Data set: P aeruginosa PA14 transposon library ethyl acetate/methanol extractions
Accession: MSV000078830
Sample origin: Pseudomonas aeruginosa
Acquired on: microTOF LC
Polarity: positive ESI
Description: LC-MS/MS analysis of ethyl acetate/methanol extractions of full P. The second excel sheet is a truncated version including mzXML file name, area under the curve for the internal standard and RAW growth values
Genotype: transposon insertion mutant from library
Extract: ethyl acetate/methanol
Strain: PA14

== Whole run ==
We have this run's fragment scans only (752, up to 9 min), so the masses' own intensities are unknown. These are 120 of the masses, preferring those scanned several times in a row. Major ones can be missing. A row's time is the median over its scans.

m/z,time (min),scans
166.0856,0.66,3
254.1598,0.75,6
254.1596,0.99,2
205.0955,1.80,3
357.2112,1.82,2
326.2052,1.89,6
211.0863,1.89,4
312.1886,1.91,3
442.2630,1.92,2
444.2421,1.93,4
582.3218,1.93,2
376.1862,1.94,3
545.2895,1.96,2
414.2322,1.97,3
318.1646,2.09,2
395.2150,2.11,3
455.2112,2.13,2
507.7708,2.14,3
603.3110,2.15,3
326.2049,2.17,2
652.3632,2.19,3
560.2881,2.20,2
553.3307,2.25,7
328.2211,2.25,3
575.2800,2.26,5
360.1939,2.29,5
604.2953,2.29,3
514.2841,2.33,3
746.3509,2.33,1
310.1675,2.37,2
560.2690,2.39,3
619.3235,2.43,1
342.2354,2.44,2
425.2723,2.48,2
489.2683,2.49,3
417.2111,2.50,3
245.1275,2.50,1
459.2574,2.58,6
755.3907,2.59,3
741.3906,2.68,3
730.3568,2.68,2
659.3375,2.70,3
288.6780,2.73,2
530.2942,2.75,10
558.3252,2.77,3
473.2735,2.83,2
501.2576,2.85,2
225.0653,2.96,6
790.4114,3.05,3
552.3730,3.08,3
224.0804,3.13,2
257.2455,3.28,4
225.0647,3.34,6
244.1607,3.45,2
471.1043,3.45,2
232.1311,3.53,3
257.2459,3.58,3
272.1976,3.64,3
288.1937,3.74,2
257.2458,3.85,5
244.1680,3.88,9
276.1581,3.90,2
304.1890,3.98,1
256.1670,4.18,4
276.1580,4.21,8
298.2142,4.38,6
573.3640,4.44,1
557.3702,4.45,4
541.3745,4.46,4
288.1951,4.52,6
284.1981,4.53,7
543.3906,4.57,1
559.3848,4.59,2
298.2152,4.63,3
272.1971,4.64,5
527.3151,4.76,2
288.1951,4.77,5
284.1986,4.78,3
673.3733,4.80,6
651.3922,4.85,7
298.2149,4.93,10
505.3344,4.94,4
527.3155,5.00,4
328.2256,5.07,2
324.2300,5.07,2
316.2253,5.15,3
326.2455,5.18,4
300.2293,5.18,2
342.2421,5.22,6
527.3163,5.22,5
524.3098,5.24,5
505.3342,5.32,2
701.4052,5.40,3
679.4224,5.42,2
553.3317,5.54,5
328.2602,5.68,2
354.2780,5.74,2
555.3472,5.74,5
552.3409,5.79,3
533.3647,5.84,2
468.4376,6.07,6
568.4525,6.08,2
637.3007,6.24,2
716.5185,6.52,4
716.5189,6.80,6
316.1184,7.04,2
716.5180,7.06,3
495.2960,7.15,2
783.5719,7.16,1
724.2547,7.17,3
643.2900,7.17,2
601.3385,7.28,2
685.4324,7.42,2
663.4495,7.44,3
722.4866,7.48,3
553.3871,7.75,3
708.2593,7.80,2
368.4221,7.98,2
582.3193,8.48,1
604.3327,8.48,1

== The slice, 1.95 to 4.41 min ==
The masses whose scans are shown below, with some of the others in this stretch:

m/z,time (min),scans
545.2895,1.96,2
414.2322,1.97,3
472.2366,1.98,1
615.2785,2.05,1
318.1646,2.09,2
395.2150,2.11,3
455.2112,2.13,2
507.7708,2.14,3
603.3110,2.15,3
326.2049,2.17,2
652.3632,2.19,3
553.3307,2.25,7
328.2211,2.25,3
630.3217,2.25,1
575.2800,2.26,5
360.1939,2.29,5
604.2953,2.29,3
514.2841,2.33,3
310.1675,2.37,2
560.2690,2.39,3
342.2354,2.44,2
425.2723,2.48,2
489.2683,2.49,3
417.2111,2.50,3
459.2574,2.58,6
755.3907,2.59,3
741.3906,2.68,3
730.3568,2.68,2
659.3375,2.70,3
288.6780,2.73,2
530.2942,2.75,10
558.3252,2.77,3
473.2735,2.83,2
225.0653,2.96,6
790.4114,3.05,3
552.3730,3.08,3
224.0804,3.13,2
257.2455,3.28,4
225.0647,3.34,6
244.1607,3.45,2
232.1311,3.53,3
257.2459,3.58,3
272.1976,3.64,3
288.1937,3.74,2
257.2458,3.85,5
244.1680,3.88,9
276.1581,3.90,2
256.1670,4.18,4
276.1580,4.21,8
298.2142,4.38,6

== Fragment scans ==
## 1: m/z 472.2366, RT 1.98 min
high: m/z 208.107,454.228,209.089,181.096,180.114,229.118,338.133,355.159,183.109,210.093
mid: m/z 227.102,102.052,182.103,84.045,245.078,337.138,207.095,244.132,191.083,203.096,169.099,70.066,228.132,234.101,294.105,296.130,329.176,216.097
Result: C20H34N5O8+; most likely C20H33N5O8 as [M+H]+. No structure assigned. (p = 0.94).
Possible structures for C20H33N5O8 [M+H]+ (probability): 12% CC(C)C(NC(=O)C(CCC(=O)O)NC(=O)C1CCCN1C(=O)C(N)CCC(N)=O)C(=O)O (in silico); 88% other
Peak formulas, by exact mass: 454.228 C20H32N5O7+; 355.159 C15H23N4O6+; 294.105 C8H16N5O7+; 245.078 C9H13N2O6+; 244.132 C15H18NO2+; 229.118 C10H17N2O4+; 227.102 C10H15N2O4+; 216.097 C8H14N3O4+; 209.089 C5H13N4O5+; 208.107 C10H14N3O2+; 183.109 C4H15N4O4+; 181.096 C9H13N2O2+; 180.114 C9H14N3O+; 169.099 C8H13N2O2+; 84.045 C4H6NO+; 70.066 C4H8N+

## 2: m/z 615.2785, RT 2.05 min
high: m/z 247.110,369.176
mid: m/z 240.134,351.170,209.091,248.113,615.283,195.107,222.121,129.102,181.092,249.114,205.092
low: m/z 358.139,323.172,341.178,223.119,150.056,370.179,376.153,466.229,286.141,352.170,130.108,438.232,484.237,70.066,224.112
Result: C26H43N6O9S+; most likely C26H42N6O9S as [M+H]+. No structure assigned. (p = 0.96).
Possible structures for C26H42N6O9S [M+H]+ (probability): 22% CSCCC(NC(=O)C1CCCN1C(=O)C(CCC(=O)O)NC(=O)C(CCCCN)NC(=O)C1CCC(=O)N1)C(=O)O (in silico); 78% other
Peak formulas, by exact mass: 615.283 precursor; 240.134 C11H18N3O3+; 222.121 C6H16N5O4+; 209.091 C10H13N2O3+; 205.092 C6H13N4O4+; 181.092 C4H13N4O4+; 129.102 C6H13N2O+

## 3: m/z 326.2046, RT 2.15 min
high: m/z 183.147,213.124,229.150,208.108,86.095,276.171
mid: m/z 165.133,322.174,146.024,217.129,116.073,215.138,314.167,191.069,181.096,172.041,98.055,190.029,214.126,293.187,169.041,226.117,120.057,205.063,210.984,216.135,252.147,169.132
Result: The ion is C11H28N5O6+. May be an in-source fragment. (p = 0.93).
Peak formulas, by exact mass: 226.117 C10H16N3O3+; 217.129 C8H17N4O3+; 216.135 C9H18N3O3+; 215.138 C10H19N2O3+; 213.124 C10H17N2O3+; 208.108 C10H14N3O2+; 181.096 C9H13N2O2+; 165.133 C5H17N4O2+; 86.095 C5H12N+

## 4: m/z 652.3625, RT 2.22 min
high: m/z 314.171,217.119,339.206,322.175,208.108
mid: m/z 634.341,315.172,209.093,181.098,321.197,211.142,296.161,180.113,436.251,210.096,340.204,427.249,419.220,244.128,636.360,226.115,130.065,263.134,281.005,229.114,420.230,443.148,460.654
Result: C30H50N7O9+; most likely C30H49N7O9 as [M+H]+. No structure assigned. (p = 0.93). Likely class: Polypeptides.
Possible structures for C30H49N7O9 [M+H]+ (probability): 8% CC(C)CC(NC(=O)C1CCCN1C(=O)C(N)CCC(N)=O)C(=O)N1CCCC1C(=O)N1CCCC1C(=O)NC(C(=O)O)C(C)O (in silico); 4% CCC(C)C(NC(=O)C1CCCN1C(=O)C(N)CCC(N)=O)C(=O)N1CCCC1C(=O)N1CCCC1C(=O)NC(C(=O)O)C(C)O (in silico); 88% other
Peak formulas, by exact mass: 443.148 C16H23N6O9+; 321.197 C21H25N2O+; 263.134 C9H19N4O5+; 229.114 C5H17N4O6+; 226.115 C5H16N5O5+; 209.093 C10H13N2O3+; 208.108 C10H14N3O2+; 181.098 C9H13N2O2+; 180.113 C9H14N3O+; 130.065 C9H8N+

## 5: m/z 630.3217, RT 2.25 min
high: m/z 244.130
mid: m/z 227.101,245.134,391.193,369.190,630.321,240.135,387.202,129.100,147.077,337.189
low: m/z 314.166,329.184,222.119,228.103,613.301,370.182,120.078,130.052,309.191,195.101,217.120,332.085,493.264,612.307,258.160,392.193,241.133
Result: C30H44N7O8+; most likely C30H43N7O8 as [M+H]+. No structure assigned. (p = 0.95). Likely class: Polypeptides.
Possible structures for C30H43N7O8 [M+H]+ (probability): 23% NCCCCC(NC(=O)C1CCC(=O)N1)C(=O)NC(Cc1ccccc1)C(=O)N1CCCC1C(=O)NC(CCC(N)=O)C(=O)O (in silico); 77% other
Peak formulas, by exact mass: 630.321 precursor; 240.135 C11H18N3O3+; 147.077 C5H11N2O3+

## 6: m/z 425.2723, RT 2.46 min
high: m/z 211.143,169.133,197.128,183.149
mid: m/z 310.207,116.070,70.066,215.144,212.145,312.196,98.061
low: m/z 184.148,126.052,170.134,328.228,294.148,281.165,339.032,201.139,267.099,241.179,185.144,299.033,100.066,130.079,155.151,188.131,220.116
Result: C21H37N4O5+; most likely C21H36N4O5 as [M+H]+. No structure assigned. (p = 0.96).
Possible structures for C21H36N4O5 [M+H]+ (probability): 14% CC(C)CC(N)C(=O)N1CCCC1C(=O)NC(C(=O)N1CCCC1C(=O)O)C(C)C (in silico); 4% CCC(C)C(N)C(=O)N1CCCC1C(=O)NC(C(=O)N1CCCC1C(=O)O)C(C)C (in silico); 82% other
Peak formulas, by exact mass: 312.196 C20H26NO2+; 215.144 C15H19O+; 211.143 C11H19N2O2+; 197.128 C10H17N2O2+; 183.149 C10H19N2O+; 169.133 C9H17N2O+; 116.070 C5H10NO2+; 98.061 C5H8NO+; 70.066 C4H8N+

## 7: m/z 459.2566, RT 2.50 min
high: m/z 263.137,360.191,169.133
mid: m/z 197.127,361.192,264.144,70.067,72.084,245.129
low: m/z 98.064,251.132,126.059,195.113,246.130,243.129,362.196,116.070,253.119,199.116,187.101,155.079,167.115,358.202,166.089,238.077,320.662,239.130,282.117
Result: C24H35N4O5+; most likely C24H34N4O5 as [M+H]+. No structure assigned. (p = 0.96). Likely class: Polypeptides.
Possible structures for C24H34N4O5 [M+H]+ (probability): 23% CC(C)C(N)C(=O)N1CCCC1C(=O)N1CCCC1C(=O)NC(Cc1ccccc1)C(=O)O (in silico); 77% other
Peak formulas, by exact mass: 360.191 C19H26N3O4+; 251.132 C15H15N4+; 245.129 C14H17N2O2+; 197.127 C10H17N2O2+; 169.133 C9H17N2O+

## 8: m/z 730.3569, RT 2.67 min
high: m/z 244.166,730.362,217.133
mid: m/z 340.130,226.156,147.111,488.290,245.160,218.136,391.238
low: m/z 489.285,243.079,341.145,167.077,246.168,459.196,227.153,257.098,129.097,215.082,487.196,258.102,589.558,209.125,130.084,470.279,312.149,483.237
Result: C35H52N7O8S+; most likely C35H51N7O8S as [M+H]+. No structure assigned. (p = 0.97). Likely class: Polypeptides.
Possible structures for C35H51N7O8S [M+H]+ (probability): 22% CSCCC(NC(=O)C1CCC(=O)N1)C(=O)N1CCCC1C(=O)NC(Cc1ccccc1)C(=O)N1CCCC1C(=O)NC(CCCCN)C(=O)O (in silico); 78% other
Peak formulas, by exact mass: 730.362 precursor; 244.166 C11H22N3O3+; 226.156 C11H20N3O2+; 217.133 C13H17N2O+

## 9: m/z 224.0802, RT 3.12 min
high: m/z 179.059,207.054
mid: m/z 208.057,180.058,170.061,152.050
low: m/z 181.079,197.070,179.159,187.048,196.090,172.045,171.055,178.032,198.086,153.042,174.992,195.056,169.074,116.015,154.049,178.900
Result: Tentatively phenazine-1-carboxamide, NC(=O)c1cccc2nc3ccccc3nc12 (C13H9N3O, [M+H]+). A better scan would help confirm this. (p = 0.67).
Possible structures for C13H9N3O [M+H]+ (probability): 67% phenazine-1-carboxamide, NC(=O)c1cccc2nc3ccccc3nc12; 33% other
Peak formulas, by exact mass: 207.054 C13H7N2O+; 197.070 C12H9N2O+; 179.059 C12H7N2+; 170.061 C11H8NO+; 152.050 C11H6N+

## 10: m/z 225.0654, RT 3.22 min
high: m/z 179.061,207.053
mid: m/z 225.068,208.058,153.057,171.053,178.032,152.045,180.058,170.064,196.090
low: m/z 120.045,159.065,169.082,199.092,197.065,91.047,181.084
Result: Tentatively phenazine-1-carboxylic acid, O=C(O)c1cccc2nc3ccccc3nc12 (C13H8N2O2, [M+H]+). A better scan would help confirm this. (p = 0.69).
Possible structures for C13H8N2O2 [M+H]+ (probability): 69% phenazine-1-carboxylic acid, O=C(O)c1cccc2nc3ccccc3nc12; 31% other
Peak formulas, by exact mass: 225.068 precursor; 207.053 C13H7N2O+; 179.061 C12H7N2+; 120.045 C7H6NO+

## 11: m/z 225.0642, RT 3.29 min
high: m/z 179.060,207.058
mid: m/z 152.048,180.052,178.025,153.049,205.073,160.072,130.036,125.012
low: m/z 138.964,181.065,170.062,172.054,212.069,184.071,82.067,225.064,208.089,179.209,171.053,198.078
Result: Tentatively phenazine-1-carboxylic acid, O=C(O)c1cccc2nc3ccccc3nc12 (C13H8N2O2, [M+H]+). A better scan would help confirm this. (p = 0.56).
Possible structures for C13H8N2O2 [M+H]+ (probability): 56% phenazine-1-carboxylic acid, O=C(O)c1cccc2nc3ccccc3nc12; 44% other
Peak formulas, by exact mass: 225.064 precursor; 179.060 C12H7N2+; 170.062 C11H8NO+; 152.048 C11H6N+

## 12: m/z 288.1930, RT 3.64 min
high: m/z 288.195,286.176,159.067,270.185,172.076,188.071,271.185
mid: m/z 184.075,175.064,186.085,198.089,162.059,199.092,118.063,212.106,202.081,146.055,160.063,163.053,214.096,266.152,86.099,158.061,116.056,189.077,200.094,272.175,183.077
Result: Ion formula probably C18H26NO2+.

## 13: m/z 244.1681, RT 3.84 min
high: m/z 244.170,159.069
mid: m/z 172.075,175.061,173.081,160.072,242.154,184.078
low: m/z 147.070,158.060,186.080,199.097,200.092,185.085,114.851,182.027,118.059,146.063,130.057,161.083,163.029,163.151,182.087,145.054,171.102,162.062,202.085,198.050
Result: Likely HHQ, CCCCCCCc1cc(=O)c2ccccc2[nH]1 (C16H21NO, [M+H]+).

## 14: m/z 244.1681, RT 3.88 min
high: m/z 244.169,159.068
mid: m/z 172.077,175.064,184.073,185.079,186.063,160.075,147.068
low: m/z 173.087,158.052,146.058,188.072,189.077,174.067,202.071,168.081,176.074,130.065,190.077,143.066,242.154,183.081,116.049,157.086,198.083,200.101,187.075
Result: Likely HHQ, CCCCCCCc1cc(=O)c2ccccc2[nH]1 (C16H21NO, [M+H]+). (p = 0.83). Likely class: Quinolines and derivatives.
Possible structures for C16H21NO [M+H]+ (probability): 83% HHQ, CCCCCCCc1cc(=O)c2ccccc2[nH]1; 17% other
Peak formulas, by exact mass: 244.169 precursor; 172.077 C11H10NO+ from *CCc1cc(=O)c2ccccc2[nH]1; 160.075 C10H10NO+ from *Cc1cc(=O)c2ccccc2[nH]1

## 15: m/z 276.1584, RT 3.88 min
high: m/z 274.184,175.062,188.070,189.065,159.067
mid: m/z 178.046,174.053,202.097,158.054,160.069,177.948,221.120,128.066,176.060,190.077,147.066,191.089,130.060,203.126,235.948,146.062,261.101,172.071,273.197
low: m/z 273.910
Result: Ion formula probably C16H22NO3+. (p = 0.61).
Peak formulas, by exact mass: 188.070 C11H10NO2+; 174.053 C10H8NO2+

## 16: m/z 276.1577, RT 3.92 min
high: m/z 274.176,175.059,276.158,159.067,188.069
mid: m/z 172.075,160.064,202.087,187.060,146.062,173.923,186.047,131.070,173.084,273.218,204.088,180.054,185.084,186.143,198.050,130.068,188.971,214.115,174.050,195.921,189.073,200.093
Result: Ion formula probably C16H22NO3+. A better scan would help confirm this. Some main peaks are unassigned, so the spectrum may be mixed.

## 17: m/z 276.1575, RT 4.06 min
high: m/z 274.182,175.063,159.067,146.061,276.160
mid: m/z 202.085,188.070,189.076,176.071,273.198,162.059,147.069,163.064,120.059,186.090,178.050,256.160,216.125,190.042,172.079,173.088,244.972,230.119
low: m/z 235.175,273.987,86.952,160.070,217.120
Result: The ion is C16H22NO3+. (p = 0.99).
Peak formulas, by exact mass: 276.160 precursor; 230.119 C14H16NO2+; 202.085 C12H12NO2+; 188.070 C11H10NO2+; 186.090 C12H12NO+; 178.050 C9H8NO3+; 176.071 C10H10NO2+; 146.061 C9H8NO+

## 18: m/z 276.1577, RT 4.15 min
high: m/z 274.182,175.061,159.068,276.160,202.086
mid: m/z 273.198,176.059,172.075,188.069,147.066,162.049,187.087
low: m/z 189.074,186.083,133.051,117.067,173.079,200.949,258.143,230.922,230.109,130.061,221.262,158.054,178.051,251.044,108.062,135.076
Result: The ion is C16H22NO3+. (p = 0.99). Likely class: Quinolines and derivatives.
Peak formulas, by exact mass: 276.160 precursor; 202.086 C12H12NO2+; 188.069 C11H10NO2+; 172.075 C11H10NO+

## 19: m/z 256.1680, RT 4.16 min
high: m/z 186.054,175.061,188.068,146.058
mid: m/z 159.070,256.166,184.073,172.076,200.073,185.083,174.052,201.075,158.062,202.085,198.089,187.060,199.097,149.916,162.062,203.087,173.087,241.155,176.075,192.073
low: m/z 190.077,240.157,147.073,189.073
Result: Reads as calcium adduct ion (CaC13H28O2+). (p = 0.89)

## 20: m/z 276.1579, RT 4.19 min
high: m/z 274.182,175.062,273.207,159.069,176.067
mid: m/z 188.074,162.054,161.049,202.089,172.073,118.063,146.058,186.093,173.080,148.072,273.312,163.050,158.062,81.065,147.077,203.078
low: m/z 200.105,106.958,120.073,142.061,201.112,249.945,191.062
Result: The ion is C16H22NO3+. Some main peaks are unassigned, so the spectrum may be mixed.

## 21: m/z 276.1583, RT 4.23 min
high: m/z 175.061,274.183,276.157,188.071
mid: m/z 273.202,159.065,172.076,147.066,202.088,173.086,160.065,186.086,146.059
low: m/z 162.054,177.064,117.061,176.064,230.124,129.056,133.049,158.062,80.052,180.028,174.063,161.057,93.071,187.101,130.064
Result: C16H22NO3+; most likely C16H21NO3 as [M+H]+. No structure assigned. A better scan would help confirm this. (p = 0.82).
Possible structures (probability): 11% 2-heptyl-1,3-dihydroxyquinolin-4-one, CCCCCCCc1c(O)c(=O)c2ccccc2n1O as [M+H]+; 9% 1-hydroxy-2-(7-hydroxyheptyl)quinolin-1-ium-4-ol, OCCCCCCCc1cc(O)c2ccccc2[n+]1O as [M+H]+; 9% 3-hydroxy-2-(7-hydroxyheptyl)-1H-quinolin-4-one, OCCCCCCCc1nc2ccccc2c(O)c1O as [M+H]+ (in silico); 71% other
Peak formulas, by exact mass: 276.157 precursor; 202.088 C12H12NO2+; 188.071 C11H10NO2+; 172.076 C11H10NO+; 162.054 C9H8NO2+; 146.059 C9H8NO+

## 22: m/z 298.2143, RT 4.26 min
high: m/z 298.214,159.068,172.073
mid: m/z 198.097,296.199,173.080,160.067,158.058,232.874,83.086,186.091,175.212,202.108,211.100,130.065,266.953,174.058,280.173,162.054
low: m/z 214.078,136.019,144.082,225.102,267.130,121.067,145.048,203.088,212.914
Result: C20H28NO+; most likely C20H27NO as [M+H]+. No structure assigned.

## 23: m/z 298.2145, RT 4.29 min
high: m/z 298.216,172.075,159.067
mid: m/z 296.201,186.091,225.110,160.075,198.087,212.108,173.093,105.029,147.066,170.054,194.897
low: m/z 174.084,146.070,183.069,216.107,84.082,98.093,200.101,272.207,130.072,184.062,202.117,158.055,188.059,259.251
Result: C20H28NO+; most likely C20H27NO as [M+H]+. No structure assigned. (p = 0.88).
Possible structures for C20H27NO [M+H]+ (probability): 12% 2-[(Z)-undec-4-enyl]-1H-quinolin-4-one, CCCCCCC=CCCCc1cc(=O)c2ccccc2[nH]1; 6% 3-ethyl-2-non-1-enyl-1H-quinolin-4-one, CCCCCCCC=Cc1[nH]c2ccccc2c(=O)c1CC; 3% 2-undec-3-enyl-1H-quinolin-4-one, CCCCCCCC=CCCc1cc(=O)c2ccccc2[nH]1; 3% 2-dec-2-enyl-3-methyl-1H-quinolin-4-one, CCCCCCCC=CCc1[nH]c2ccccc2c(=O)c1C (in silico); 76% other
Peak formulas, by exact mass: 298.216 precursor; 212.108 C14H14NO+; 186.091 C12H12NO+; 172.075 C11H10NO+; 160.075 C10H10NO+; 84.082 C5H10N+

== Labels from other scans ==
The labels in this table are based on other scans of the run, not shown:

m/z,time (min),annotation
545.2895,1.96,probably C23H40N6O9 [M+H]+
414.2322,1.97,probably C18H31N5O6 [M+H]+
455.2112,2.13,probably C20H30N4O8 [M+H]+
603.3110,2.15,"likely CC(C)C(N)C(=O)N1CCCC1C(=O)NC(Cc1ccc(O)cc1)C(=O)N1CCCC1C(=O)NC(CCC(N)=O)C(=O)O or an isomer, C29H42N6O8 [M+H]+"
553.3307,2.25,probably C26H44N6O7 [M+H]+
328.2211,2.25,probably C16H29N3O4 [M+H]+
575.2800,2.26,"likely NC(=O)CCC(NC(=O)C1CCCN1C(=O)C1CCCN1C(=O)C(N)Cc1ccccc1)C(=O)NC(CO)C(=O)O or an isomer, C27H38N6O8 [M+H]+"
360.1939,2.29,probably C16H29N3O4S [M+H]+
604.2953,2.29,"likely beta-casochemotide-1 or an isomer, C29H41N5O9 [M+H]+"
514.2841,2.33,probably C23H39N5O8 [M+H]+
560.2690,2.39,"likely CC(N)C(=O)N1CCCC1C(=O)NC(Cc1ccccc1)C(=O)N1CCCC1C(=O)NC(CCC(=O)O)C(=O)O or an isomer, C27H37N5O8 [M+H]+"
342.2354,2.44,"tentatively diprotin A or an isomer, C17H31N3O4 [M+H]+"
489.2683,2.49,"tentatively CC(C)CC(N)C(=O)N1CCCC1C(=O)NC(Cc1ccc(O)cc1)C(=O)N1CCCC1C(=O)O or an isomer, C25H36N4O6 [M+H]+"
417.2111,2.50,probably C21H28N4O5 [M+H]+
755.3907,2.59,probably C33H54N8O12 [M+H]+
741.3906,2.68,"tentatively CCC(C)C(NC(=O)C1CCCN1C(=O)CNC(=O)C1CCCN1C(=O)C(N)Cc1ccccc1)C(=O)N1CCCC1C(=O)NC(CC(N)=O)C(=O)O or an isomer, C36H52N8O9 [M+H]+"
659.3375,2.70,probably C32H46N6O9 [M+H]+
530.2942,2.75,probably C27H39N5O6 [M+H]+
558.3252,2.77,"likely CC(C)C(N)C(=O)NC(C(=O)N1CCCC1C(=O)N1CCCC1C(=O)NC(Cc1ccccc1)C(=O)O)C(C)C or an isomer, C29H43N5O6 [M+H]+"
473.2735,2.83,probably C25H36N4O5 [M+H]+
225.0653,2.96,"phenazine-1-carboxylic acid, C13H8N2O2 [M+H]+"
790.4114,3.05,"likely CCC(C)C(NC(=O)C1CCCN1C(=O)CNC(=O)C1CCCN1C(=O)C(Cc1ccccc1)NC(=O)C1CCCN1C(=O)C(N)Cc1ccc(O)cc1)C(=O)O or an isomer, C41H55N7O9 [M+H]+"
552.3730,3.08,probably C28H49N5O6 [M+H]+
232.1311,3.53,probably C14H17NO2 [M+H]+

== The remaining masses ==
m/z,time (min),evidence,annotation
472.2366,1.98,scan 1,probably C20H33N5O8 [M+H]+
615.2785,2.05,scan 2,probably C26H42N6O9S [M+H]+
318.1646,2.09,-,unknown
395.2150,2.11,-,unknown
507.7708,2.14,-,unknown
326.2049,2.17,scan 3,probably C11H28N5O6+
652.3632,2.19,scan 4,probably C30H49N7O9 [M+H]+
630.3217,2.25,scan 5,probably C30H43N7O8 [M+H]+
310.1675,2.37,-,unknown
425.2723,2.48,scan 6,probably C21H36N4O5 [M+H]+
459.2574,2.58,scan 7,probably C24H34N4O5 [M+H]+
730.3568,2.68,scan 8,probably C35H51N7O8S [M+H]+
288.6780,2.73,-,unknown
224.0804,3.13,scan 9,"tentatively phenazine-1-carboxamide, C13H9N3O [M+H]+"
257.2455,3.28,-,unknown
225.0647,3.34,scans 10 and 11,"tentatively phenazine-1-carboxylic acid, C13H8N2O2 [M+H]+"
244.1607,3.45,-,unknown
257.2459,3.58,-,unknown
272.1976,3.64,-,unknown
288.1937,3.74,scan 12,tentatively C18H26NO2+
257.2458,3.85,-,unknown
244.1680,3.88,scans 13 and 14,"likely HHQ, C16H21NO [M+H]+"
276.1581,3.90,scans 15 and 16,tentatively C16H22NO3+
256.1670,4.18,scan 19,probably a calcium adduct ion
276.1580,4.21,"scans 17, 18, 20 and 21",probably C16H21NO3 [M+H]+
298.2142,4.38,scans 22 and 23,probably C20H27NO [M+H]+